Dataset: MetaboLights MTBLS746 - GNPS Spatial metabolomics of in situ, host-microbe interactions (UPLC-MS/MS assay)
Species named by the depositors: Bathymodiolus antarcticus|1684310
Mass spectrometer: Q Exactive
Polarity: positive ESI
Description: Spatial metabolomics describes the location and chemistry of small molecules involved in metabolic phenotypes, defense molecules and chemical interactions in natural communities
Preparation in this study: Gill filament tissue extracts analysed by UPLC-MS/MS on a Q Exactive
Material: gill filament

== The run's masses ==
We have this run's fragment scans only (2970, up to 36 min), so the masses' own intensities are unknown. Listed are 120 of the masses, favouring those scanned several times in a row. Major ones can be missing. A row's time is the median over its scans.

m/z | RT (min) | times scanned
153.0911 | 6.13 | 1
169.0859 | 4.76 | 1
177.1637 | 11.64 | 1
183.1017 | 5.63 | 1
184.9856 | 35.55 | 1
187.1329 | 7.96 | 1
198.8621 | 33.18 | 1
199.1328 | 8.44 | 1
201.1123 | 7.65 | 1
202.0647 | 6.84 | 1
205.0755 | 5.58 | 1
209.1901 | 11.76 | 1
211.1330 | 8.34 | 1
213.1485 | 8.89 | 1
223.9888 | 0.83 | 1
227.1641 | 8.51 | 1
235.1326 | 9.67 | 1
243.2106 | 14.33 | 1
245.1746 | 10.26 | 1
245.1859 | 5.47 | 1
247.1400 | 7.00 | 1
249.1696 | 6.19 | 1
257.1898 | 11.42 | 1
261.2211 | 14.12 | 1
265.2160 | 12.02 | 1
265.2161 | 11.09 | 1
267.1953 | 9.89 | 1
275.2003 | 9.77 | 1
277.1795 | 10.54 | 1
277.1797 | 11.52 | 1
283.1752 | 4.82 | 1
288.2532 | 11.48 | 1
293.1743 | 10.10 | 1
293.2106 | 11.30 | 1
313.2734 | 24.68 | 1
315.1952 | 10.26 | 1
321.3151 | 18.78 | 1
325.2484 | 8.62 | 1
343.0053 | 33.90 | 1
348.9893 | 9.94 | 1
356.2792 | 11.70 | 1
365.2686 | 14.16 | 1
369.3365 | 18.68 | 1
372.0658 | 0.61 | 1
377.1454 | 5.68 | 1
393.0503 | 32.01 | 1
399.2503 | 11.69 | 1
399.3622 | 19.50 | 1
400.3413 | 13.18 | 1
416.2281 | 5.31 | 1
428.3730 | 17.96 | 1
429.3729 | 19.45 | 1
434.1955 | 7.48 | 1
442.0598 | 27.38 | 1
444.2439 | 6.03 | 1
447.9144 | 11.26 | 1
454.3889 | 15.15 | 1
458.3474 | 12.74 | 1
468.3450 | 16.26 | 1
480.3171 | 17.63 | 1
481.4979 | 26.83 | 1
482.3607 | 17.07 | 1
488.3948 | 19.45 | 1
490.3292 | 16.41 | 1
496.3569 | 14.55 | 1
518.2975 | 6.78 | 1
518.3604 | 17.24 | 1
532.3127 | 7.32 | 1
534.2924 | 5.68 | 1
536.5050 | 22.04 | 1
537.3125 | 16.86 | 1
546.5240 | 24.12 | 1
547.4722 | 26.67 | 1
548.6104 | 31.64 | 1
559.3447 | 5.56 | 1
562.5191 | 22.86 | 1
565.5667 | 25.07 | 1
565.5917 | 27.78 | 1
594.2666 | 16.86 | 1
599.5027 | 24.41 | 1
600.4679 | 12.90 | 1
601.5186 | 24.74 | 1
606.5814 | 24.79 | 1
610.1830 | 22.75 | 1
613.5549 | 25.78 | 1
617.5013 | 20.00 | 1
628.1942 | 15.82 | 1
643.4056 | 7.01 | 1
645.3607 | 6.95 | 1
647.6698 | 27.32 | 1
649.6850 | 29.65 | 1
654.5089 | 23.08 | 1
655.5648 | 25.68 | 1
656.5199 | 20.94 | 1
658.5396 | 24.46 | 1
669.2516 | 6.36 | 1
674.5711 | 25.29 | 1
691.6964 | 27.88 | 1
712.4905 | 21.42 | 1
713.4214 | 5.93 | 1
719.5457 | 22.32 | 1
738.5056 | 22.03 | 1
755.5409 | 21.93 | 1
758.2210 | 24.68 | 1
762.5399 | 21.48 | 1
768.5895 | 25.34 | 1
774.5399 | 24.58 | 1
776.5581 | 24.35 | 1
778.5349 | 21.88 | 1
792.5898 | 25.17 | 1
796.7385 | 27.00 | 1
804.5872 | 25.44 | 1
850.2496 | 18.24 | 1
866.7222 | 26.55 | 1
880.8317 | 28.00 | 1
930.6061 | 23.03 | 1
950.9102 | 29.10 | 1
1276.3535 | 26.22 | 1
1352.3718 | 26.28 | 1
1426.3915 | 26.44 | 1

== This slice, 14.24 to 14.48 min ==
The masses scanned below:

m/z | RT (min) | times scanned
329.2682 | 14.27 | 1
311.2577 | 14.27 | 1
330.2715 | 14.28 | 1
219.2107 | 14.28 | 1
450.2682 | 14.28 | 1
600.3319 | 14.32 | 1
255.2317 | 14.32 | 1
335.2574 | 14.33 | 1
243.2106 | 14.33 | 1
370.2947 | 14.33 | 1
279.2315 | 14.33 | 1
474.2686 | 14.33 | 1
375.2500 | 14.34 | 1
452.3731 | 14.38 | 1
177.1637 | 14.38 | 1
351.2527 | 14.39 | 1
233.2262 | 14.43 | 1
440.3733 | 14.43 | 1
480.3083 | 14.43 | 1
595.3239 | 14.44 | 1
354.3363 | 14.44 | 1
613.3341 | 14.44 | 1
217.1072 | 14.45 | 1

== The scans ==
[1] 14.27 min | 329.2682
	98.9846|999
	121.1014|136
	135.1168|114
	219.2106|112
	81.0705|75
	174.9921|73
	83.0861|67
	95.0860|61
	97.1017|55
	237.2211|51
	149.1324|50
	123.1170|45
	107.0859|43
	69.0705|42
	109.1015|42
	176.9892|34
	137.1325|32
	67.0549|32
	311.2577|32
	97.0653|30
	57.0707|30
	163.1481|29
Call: Composition C19H37O4+; not identified further. Much of the strong signal is not assigned to this ion.

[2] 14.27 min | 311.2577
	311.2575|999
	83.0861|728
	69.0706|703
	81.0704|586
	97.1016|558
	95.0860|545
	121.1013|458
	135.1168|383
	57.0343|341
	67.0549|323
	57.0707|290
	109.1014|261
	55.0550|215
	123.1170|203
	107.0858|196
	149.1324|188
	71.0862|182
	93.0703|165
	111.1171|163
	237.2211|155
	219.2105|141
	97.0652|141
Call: Ion C19H35O3+, likely [M+H-H2O]+ of C19H36O4; structure open. (p = 0.89). Likely class: Glycerolipids.
Peaks:
m/z 311.2575 precursor
m/z 237.2211 C16H29O+ (loss of C3H6O2)
m/z 219.2105 C16H27+ (loss of C3H8O3)
m/z 149.1324 C11H17+ (loss of C8H18O3)
m/z 135.1168 C10H15+ (loss of C9H20O3)
m/z 123.1170 C9H15+ (loss of C10H20O3)
m/z 121.1013 C9H13+ (loss of C10H22O3)
m/z 111.1171 C8H15+
m/z 109.1014 C8H13+
m/z 107.0858 C8H11+
m/z 97.1016 C7H13+
m/z 97.0652 C6H9O+
m/z 95.0860 C7H11+
m/z 93.0703 C7H9+
m/z 83.0861 C6H11+
m/z 81.0704 C6H9+
m/z 71.0862 C5H11+
m/z 69.0706 C5H9+
m/z 67.0549 C5H7+
m/z 57.0707 C4H9+
m/z 57.0343 C3H5O+
m/z 55.0550 C4H7+

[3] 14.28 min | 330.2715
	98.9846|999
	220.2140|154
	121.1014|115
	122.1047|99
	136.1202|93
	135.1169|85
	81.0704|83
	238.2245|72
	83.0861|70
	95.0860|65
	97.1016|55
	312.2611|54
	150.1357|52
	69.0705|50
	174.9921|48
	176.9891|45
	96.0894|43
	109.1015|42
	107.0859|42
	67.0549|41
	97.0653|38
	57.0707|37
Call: Tentative composition C19H37O4+. What was isolated is the M+1 isotope of that ion.

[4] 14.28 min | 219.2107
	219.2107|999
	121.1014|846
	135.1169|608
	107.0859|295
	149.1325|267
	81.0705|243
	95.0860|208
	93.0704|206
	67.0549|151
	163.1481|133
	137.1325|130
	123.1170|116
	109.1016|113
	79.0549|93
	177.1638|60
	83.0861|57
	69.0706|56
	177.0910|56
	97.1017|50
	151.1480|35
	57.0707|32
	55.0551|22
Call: Composition C16H27+; not identified further. (p = 1.00).
Peaks:
m/z 219.2107 precursor
m/z 177.1638 C13H21+ (loss of C3H6)
m/z 163.1481 C12H19+ (loss of C4H8)
m/z 151.1480 C11H19+ (loss of C5H8)
m/z 149.1325 C11H17+ (loss of C5H10)
m/z 137.1325 C10H17+ (loss of C6H10)
m/z 135.1169 C10H15+ (loss of C6H12)
m/z 123.1170 C9H15+ (loss of C7H12)
m/z 121.1014 C9H13+ (loss of C7H14)
m/z 109.1016 C8H13+ (loss of C8H14)
m/z 107.0859 C8H11+ (loss of C8H16)
m/z 97.1017 C7H13+ (loss of C9H14)
m/z 95.0860 C7H11+ (loss of C9H16)
m/z 93.0704 C7H9+ (loss of C9H18)
m/z 83.0861 C6H11+ (loss of C10H16)
m/z 81.0705 C6H9+ (loss of C10H18)
m/z 79.0549 C6H7+ (loss of C10H20)
m/z 69.0706 C5H9+ (loss of C11H18)
m/z 67.0549 C5H7+ (loss of C11H20)

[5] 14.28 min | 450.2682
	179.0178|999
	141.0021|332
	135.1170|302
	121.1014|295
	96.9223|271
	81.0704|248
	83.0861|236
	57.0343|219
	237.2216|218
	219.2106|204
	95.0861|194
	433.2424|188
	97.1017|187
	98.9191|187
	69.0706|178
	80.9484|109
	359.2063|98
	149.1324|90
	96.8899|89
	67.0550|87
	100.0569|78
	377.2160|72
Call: Precursor loses NH3 to 433.2424. Fragments with one fitting formula: 149.1324 C11H17+, 135.1170 C10H15+, 121.1014 C9H13+, 97.1017 C7H13+, 95.0861 C7H11+, 83.0861 C6H11+, 81.0704 C6H9+, 69.0706 C5H9+. Formula: undetermined. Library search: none.

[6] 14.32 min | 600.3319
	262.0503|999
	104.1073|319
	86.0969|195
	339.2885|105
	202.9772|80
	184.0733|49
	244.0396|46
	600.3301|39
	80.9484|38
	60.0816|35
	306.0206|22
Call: Fragments with one fitting formula: 104.1073 C5H14NO+, 86.0969 C5H12N+. Formula: undetermined. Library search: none.

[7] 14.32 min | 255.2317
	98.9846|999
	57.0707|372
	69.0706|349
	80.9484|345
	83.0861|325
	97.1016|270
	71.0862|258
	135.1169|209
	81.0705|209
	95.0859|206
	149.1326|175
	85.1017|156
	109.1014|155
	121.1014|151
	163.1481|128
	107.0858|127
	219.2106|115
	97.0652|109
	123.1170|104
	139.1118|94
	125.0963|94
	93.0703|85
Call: Composition C16H31O2+; not identified further. (p = 1.00).
Peaks:
m/z 219.2106 C16H27+ (loss of 2 H2O)
m/z 139.1118 C9H15O+ (loss of C7H16O)
m/z 135.1169 C10H15+
m/z 125.0963 C8H13O+ (loss of C8H18O)
m/z 123.1170 C9H15+ (loss of C7H16O2)
m/z 121.1014 C9H13+
m/z 109.1014 C8H13+ (loss of C8H18O2)
m/z 107.0858 C8H11+
m/z 97.1016 C7H13+ (loss of C9H18O2)
m/z 97.0652 C6H9O+ (loss of C10H22O)
m/z 95.0859 C7H11+ (loss of C9H20O2)
m/z 93.0703 C7H9+
m/z 85.1017 C6H13+ (loss of C10H18O2)
m/z 83.0861 C6H11+ (loss of C10H20O2)
m/z 81.0705 C6H9+ (loss of C10H22O2)
m/z 71.0862 C5H11+ (loss of C11H20O2)
m/z 69.0706 C5H9+ (loss of C11H22O2)
m/z 57.0707 C4H9+ (loss of C12H22O2)

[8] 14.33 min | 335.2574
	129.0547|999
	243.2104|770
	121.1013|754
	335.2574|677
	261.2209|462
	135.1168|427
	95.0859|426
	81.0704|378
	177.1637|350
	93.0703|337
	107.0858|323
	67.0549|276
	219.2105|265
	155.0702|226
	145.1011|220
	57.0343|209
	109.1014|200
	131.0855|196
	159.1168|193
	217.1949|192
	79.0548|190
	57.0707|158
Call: Composition C21H35O3+; not identified further. (p = 1.00).
Peaks:
m/z 335.2574 precursor
m/z 243.2104 C18H27+ (loss of C3H8O3)
m/z 219.2105 C16H27+ (loss of C5H8O3)
m/z 217.1949 C16H25+ (loss of C5H10O3)
m/z 177.1637 C13H21+ (loss of C8H14O3)
m/z 159.1168 C12H15+ (loss of C9H20O3)
m/z 155.0702 C8H11O3+ (loss of C13H24)
m/z 145.1011 C11H13+ (loss of C10H22O3)
m/z 135.1168 C10H15+
m/z 131.0855 C10H11+
m/z 129.0547 C6H9O3+
m/z 121.1013 C9H13+
m/z 109.1014 C8H13+
m/z 107.0858 C8H11+
m/z 95.0859 C7H11+
m/z 93.0703 C7H9+
m/z 81.0704 C6H9+
m/z 79.0548 C6H7+
m/z 67.0549 C5H7+
m/z 57.0707 C4H9+
m/z 57.0343 C3H5O+

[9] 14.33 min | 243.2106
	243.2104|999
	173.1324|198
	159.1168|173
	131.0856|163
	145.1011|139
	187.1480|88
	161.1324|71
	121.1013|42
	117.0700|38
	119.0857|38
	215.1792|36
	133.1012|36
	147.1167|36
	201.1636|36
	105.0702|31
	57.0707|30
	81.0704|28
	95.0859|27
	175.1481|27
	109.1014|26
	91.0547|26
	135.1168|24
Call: Composition C18H27+; not identified further. (p = 1.00).
Peaks:
m/z 243.2104 precursor
m/z 215.1792 C16H23+ (loss of C2H4)
m/z 201.1636 C15H21+ (loss of C3H6)
m/z 187.1480 C14H19+ (loss of C4H8)
m/z 175.1481 C13H19+ (loss of C5H8)
m/z 173.1324 C13H17+ (loss of C5H10)
m/z 161.1324 C12H17+ (loss of C6H10)
m/z 159.1168 C12H15+ (loss of C6H12)
m/z 147.1167 C11H15+ (loss of C7H12)
m/z 145.1011 C11H13+ (loss of C7H14)
m/z 135.1168 C10H15+ (loss of C8H12)
m/z 133.1012 C10H13+ (loss of C8H14)
m/z 131.0856 C10H11+ (loss of C8H16)
m/z 121.1013 C9H13+ (loss of C9H14)
m/z 119.0857 C9H11+ (loss of C9H16)
m/z 117.0700 C9H9+ (loss of C9H18)
m/z 109.1014 C8H13+ (loss of C10H14)
m/z 105.0702 C8H9+ (loss of C10H18)
m/z 95.0859 C7H11+ (loss of C11H16)
m/z 91.0547 C7H7+ (loss of C11H20)
m/z 81.0704 C6H9+ (loss of C12H18)
m/z 57.0707 C4H9+ (loss of C14H18)
Ranked candidates for C18H28O [M+H-H2O]+:
0.04 CCC=CCC=CCC=CC=CC(O)CC=CCC (in silico)
0.03 CCC=CCC=CC=CC(O)CC=CCC=CCC (in silico)
0.03 CCC=CCC=CCC=CCC=CC=CC(O)CC (in silico)
0.90 other

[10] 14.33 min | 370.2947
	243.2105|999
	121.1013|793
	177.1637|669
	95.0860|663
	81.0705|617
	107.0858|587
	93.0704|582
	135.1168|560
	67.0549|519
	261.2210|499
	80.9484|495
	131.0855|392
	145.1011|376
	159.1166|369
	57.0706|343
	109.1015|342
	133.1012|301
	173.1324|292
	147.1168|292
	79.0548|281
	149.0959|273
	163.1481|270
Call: Probably MG 18:3, C21H36O4, as [M+NH4]+. (p = 0.85).
Peaks:
m/z 243.2105 C18H27+
m/z 177.1637 C13H21+ (loss of C8H19NO4)
m/z 173.1324 C13H17+
m/z 163.1481 C12H19+
m/z 159.1166 C12H15+
m/z 149.0959 C10H13O+
m/z 147.1168 C11H15+
m/z 145.1011 C11H13+
m/z 135.1168 C10H15+
m/z 133.1012 C10H13+
m/z 131.0855 C10H11+
m/z 121.1013 C9H13+
m/z 109.1015 C8H13+
m/z 107.0858 C8H11+
m/z 95.0860 C7H11+
m/z 93.0704 C7H9+
m/z 81.0705 C6H9+
m/z 79.0548 C6H7+
m/z 67.0549 C5H7+
m/z 57.0706 C4H9+

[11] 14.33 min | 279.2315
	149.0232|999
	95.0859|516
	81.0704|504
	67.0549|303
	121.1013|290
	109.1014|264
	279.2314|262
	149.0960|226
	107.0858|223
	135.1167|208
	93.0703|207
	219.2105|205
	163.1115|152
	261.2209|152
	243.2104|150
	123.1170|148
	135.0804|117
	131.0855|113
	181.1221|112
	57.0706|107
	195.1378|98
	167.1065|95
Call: Composition C18H31O2+; not identified further. (p = 1.00). Likely class: Fatty Acyls.
Peaks:
m/z 279.2314 precursor
m/z 243.2104 C18H27+ (loss of 2 H2O)
m/z 219.2105 C16H27+ (loss of C2H4O2)
m/z 195.1378 C12H19O2+ (loss of C6H12)
m/z 181.1221 C11H17O2+ (loss of C7H14)
m/z 167.1065 C10H15O2+ (loss of C8H16)
m/z 163.1115 C11H15O+ (loss of C7H16O)
m/z 149.0960 C10H13O+ (loss of C8H18O)
m/z 135.1167 C10H15+ (loss of C8H16O2)
m/z 135.0804 C9H11O+ (loss of C9H20O)
m/z 131.0855 C10H11+
m/z 123.1170 C9H15+ (loss of C9H16O2)
m/z 121.1013 C9H13+ (loss of C9H18O2)
m/z 109.1014 C8H13+ (loss of C10H18O2)
m/z 107.0858 C8H11+ (loss of C10H20O2)
m/z 95.0859 C7H11+ (loss of C11H20O2)
m/z 93.0703 C7H9+ (loss of C11H22O2)
m/z 81.0704 C6H9+ (loss of C12H22O2)
m/z 67.0549 C5H7+
m/z 57.0706 C4H9+

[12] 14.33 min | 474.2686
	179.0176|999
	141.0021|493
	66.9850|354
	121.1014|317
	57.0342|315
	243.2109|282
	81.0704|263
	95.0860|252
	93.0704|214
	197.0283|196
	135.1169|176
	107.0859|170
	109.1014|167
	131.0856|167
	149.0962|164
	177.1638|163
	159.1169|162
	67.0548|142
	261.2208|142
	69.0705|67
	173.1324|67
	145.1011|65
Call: Fragments with one fitting formula: 159.1169 C12H15+, 149.0962 C10H13O+, 145.1011 C11H13+, 135.1169 C10H15+, 131.0856 C10H11+, 121.1014 C9H13+, 109.1014 C8H13+, 107.0859 C8H11+, 95.0860 C7H11+, 93.0704 C7H9+, 81.0704 C6H9+, 69.0705 C5H9+, 67.0548 C5H7+. Formula: undetermined. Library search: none.

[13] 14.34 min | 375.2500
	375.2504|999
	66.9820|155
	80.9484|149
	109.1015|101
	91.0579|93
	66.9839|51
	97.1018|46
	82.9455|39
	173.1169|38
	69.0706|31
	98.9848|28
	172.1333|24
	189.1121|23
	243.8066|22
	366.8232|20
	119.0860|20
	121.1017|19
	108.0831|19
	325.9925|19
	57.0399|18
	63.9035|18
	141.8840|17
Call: Comes out with scan 10, and together they fit one molecule, C21H36O4, as [M+NH4]+ there and [M+Na]+ here. So this ion is probably C21H36NaO4+.

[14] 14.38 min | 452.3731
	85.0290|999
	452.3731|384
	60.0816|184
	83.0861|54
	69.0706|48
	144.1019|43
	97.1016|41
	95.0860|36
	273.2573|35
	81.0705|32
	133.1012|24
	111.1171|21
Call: Composition C27H50NO4+; not identified further. (p = 1.00).
Peaks:
m/z 452.3731 precursor
m/z 144.1019 C7H14NO2+
m/z 97.1016 C7H13+
m/z 85.0290 C4H5O2+
m/z 83.0861 C6H11+
m/z 69.0706 C5H9+
m/z 60.0816 C3H10N+

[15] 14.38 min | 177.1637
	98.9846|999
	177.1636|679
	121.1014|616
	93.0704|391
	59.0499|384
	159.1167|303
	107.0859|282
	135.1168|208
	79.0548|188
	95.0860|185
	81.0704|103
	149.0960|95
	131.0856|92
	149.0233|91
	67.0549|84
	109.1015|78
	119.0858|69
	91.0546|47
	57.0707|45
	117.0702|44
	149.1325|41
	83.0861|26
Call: Tentative composition C13H21+. May be an in-source fragment. (p = 0.89).
Peaks:
m/z 177.1636 precursor
m/z 149.1325 C11H17+ (loss of C2H4)
m/z 135.1168 C10H15+ (loss of C3H6)
m/z 121.1014 C9H13+ (loss of C4H8)
m/z 119.0858 C9H11+ (loss of C4H10)
m/z 109.1015 C8H13+ (loss of C5H8)
m/z 107.0859 C8H11+ (loss of C5H10)
m/z 95.0860 C7H11+ (loss of C6H10)
m/z 93.0704 C7H9+ (loss of C6H12)
m/z 91.0546 C7H7+ (loss of C6H14)
m/z 81.0704 C6H9+ (loss of C7H12)
m/z 79.0548 C6H7+ (loss of C7H14)
m/z 67.0549 C5H7+ (loss of C8H14)
m/z 57.0707 C4H9+ (loss of C9H12)

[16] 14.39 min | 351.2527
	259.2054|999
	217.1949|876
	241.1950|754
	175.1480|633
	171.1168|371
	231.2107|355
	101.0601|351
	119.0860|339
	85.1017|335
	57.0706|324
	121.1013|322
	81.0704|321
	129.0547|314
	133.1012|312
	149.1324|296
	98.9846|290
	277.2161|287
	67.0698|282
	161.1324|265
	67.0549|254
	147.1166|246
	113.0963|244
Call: A weak lead: MG 18:4, C21H34O4, [M+H]+. (p = 0.50).
Peaks:
m/z 277.2161 C18H29O2+ (loss of C3H6O2)
m/z 259.2054 C18H27O+ (loss of C3H8O3)
m/z 241.1950 C18H25+
m/z 231.2107 C17H27+ (loss of C4H8O4)
m/z 217.1949 C16H25+ (loss of C5H10O4)
m/z 175.1480 C13H19+ (loss of C8H16O4)
m/z 171.1168 C13H15+
m/z 161.1324 C12H17+ (loss of C9H18O4)
m/z 149.1324 C11H17+
m/z 147.1166 C11H15+
m/z 133.1012 C10H13+
m/z 129.0547 C6H9O3+
m/z 121.1013 C9H13+
m/z 119.0860 C9H11+
m/z 113.0963 C7H13O+
m/z 101.0601 C5H9O2+
m/z 85.1017 C6H13+
m/z 81.0704 C6H9+
m/z 67.0549 C5H7+
m/z 57.0706 C4H9+

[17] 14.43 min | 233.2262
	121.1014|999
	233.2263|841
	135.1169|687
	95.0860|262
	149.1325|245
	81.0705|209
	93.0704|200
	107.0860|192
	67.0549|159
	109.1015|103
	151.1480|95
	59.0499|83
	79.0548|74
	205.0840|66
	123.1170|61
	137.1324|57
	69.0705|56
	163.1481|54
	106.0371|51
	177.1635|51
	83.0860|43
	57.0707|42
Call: Composition C17H29+; not identified further. (p = 1.00).
Peaks:
m/z 233.2263 precursor
m/z 177.1635 C13H21+ (loss of C4H8)
m/z 163.1481 C12H19+ (loss of C5H10)
m/z 151.1480 C11H19+ (loss of C6H10)
m/z 149.1325 C11H17+ (loss of C6H12)
m/z 137.1324 C10H17+ (loss of C7H12)
m/z 135.1169 C10H15+ (loss of C7H14)
m/z 123.1170 C9H15+ (loss of C8H14)
m/z 121.1014 C9H13+ (loss of C8H16)
m/z 109.1015 C8H13+ (loss of C9H16)
m/z 107.0860 C8H11+ (loss of C9H18)
m/z 95.0860 C7H11+ (loss of C10H18)
m/z 93.0704 C7H9+ (loss of C10H20)
m/z 83.0860 C6H11+ (loss of C11H18)
m/z 81.0705 C6H9+ (loss of C11H20)
m/z 79.0548 C6H7+ (loss of C11H22)
m/z 69.0705 C5H9+ (loss of C12H20)
m/z 67.0549 C5H7+ (loss of C12H22)
m/z 57.0707 C4H9+ (loss of C13H20)

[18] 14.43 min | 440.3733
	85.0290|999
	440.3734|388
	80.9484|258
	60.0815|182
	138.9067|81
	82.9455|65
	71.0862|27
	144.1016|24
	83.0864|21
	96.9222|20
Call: Tentative composition C26H50NO4+. This ion alone may not settle the call. (p = 0.54).
Peaks:
m/z 440.3734 precursor
m/z 85.0290 C4H5O2+
m/z 60.0815 C3H10N+

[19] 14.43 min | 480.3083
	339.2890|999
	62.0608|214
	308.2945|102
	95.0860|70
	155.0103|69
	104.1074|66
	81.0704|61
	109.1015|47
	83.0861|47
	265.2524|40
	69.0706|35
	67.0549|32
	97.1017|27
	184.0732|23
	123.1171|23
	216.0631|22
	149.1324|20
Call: Lipid: LPE 18:1 (C23H46NO7P, [M+H]+).
Peaks:
m/z 155.0103 C3H8O5P+
m/z 109.1015 C8H13+
m/z 95.0860 C7H11+
m/z 83.0861 C6H11+
m/z 81.0704 C6H9+
m/z 62.0608 C2H8NO+

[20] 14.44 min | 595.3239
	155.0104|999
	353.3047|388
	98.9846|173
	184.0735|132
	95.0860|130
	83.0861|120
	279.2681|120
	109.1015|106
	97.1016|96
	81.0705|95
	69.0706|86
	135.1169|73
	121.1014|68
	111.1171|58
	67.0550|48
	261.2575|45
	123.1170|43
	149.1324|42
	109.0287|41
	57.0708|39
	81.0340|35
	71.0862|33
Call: Probably LPI 19:1, C28H53O12P, as [M+H-H2O]+. (p = 0.71).
Peaks:
m/z 279.2681 C19H35O+
m/z 261.2575 C19H33+
m/z 155.0104 C3H8O5P+
m/z 149.1324 C11H17+
m/z 135.1169 C10H15+
m/z 123.1170 C9H15+
m/z 121.1014 C9H13+
m/z 111.1171 C8H15+
m/z 109.1015 C8H13+
m/z 109.0287 C6H5O2+
m/z 98.9846 H4O4P+
m/z 97.1016 C7H13+
m/z 95.0860 C7H11+
m/z 83.0861 C6H11+
m/z 81.0705 C6H9+
m/z 69.0706 C5H9+
m/z 67.0550 C5H7+

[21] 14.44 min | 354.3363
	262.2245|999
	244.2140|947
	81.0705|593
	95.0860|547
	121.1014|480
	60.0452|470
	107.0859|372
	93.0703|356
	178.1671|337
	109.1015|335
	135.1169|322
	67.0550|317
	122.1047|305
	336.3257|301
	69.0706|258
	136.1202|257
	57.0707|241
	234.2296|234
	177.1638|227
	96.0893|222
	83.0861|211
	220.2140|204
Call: Tentative composition C22H44NO2+. (p = 0.58).
Peaks:
m/z 177.1638 C13H21+
m/z 135.1169 C10H15+
m/z 121.1014 C9H13+
m/z 109.1015 C8H13+
m/z 107.0859 C8H11+
m/z 95.0860 C7H11+
m/z 93.0703 C7H9+
m/z 83.0861 C6H11+
m/z 81.0705 C6H9+
m/z 69.0706 C5H9+
m/z 67.0550 C5H7+
m/z 57.0707 C4H9+

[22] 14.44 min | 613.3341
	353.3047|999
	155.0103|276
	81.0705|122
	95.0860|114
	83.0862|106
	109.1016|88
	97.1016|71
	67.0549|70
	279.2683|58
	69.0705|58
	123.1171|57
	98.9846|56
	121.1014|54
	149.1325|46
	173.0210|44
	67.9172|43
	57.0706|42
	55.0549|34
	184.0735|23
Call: Comes out with scan 20, and together they fit one molecule, C28H53O12P, as [M+H-H2O]+ there and [M+H]+ here. That would make the ion C28H54O12P+.

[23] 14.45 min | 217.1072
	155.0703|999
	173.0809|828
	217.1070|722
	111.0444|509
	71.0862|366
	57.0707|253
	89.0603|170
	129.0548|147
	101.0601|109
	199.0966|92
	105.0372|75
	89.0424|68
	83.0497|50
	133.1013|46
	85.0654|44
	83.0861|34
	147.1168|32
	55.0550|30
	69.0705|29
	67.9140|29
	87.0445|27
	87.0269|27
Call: Composition C10H17O5+; not identified further. (p = 0.99).
Peaks:
m/z 217.1070 precursor
m/z 199.0966 C10H15O4+ (loss of H2O)
m/z 173.0809 C8H13O4+ (loss of C2H4O)
m/z 155.0703 C8H11O3+ (loss of C2H6O2)
m/z 129.0548 C6H9O3+ (loss of C4H8O2)
m/z 111.0444 C6H7O2+ (loss of C4H10O3)
m/z 101.0601 C5H9O2+ (loss of C5H8O3)
m/z 89.0603 C4H9O2+ (loss of C6H8O3)
m/z 85.0654 C5H9O+ (loss of C5H8O4)
m/z 83.0497 C5H7O+ (loss of C5H10O4)
m/z 71.0862 C5H11+ (loss of C5H6O5)
m/z 57.0707 C4H9+ (loss of C6H8O5)

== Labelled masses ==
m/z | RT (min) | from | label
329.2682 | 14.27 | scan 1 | probably C19H37O4+ (the spectrum may be mixed)
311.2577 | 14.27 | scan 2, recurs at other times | probably C19H36O4 [M+H-H2O]+ (perhaps background, or a peak's tail)
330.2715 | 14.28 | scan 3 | perhaps an isotope peak of C19H37O4+
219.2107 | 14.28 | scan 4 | C16H27+
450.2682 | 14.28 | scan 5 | unknown
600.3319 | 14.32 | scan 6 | unknown
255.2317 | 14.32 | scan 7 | C16H31O2+
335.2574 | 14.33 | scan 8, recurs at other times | C21H35O3+ (perhaps background, or a peak's tail)
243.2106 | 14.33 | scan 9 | C18H27+
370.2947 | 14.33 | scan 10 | likely MG 18:3, C21H36O4 [M+NH4]+
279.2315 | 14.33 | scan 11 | C18H31O2+
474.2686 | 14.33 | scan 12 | unknown
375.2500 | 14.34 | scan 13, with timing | probably [M+Na]+ of the molecule that gives 370.2947 (likely MG 18:3)
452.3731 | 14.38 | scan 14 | C27H50NO4+
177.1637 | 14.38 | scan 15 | tentatively C13H21+
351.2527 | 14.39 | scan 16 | tentatively MG 18:4, C21H34O4 [M+H]+
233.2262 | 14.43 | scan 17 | C17H29+
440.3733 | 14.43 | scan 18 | tentatively C26H50NO4+
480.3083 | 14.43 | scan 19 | LPE 18:1, C23H46NO7P [M+H]+
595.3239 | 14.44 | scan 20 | likely LPI 19:1, C28H53O12P [M+H-H2O]+
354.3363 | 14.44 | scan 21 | tentatively C22H44NO2+
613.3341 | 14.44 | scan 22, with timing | probably [M+H]+ of the molecule that gives 595.3239 (likely LPI 19:1)
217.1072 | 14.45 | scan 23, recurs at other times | C10H17O5+ (perhaps background, or a peak's tail)

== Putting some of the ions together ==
- At 14.33 min, 2 masses probably come from one molecule, likely MG 18:3 (C21H36O4): 370.2947 [M+NH4]+ and 375.2500 [M+Na]+.
- At 14.44 min, 2 masses probably come from one molecule, likely LPI 19:1 (C28H53O12P): 595.3239 [M+H-H2O]+ and 613.3341 [M+H]+.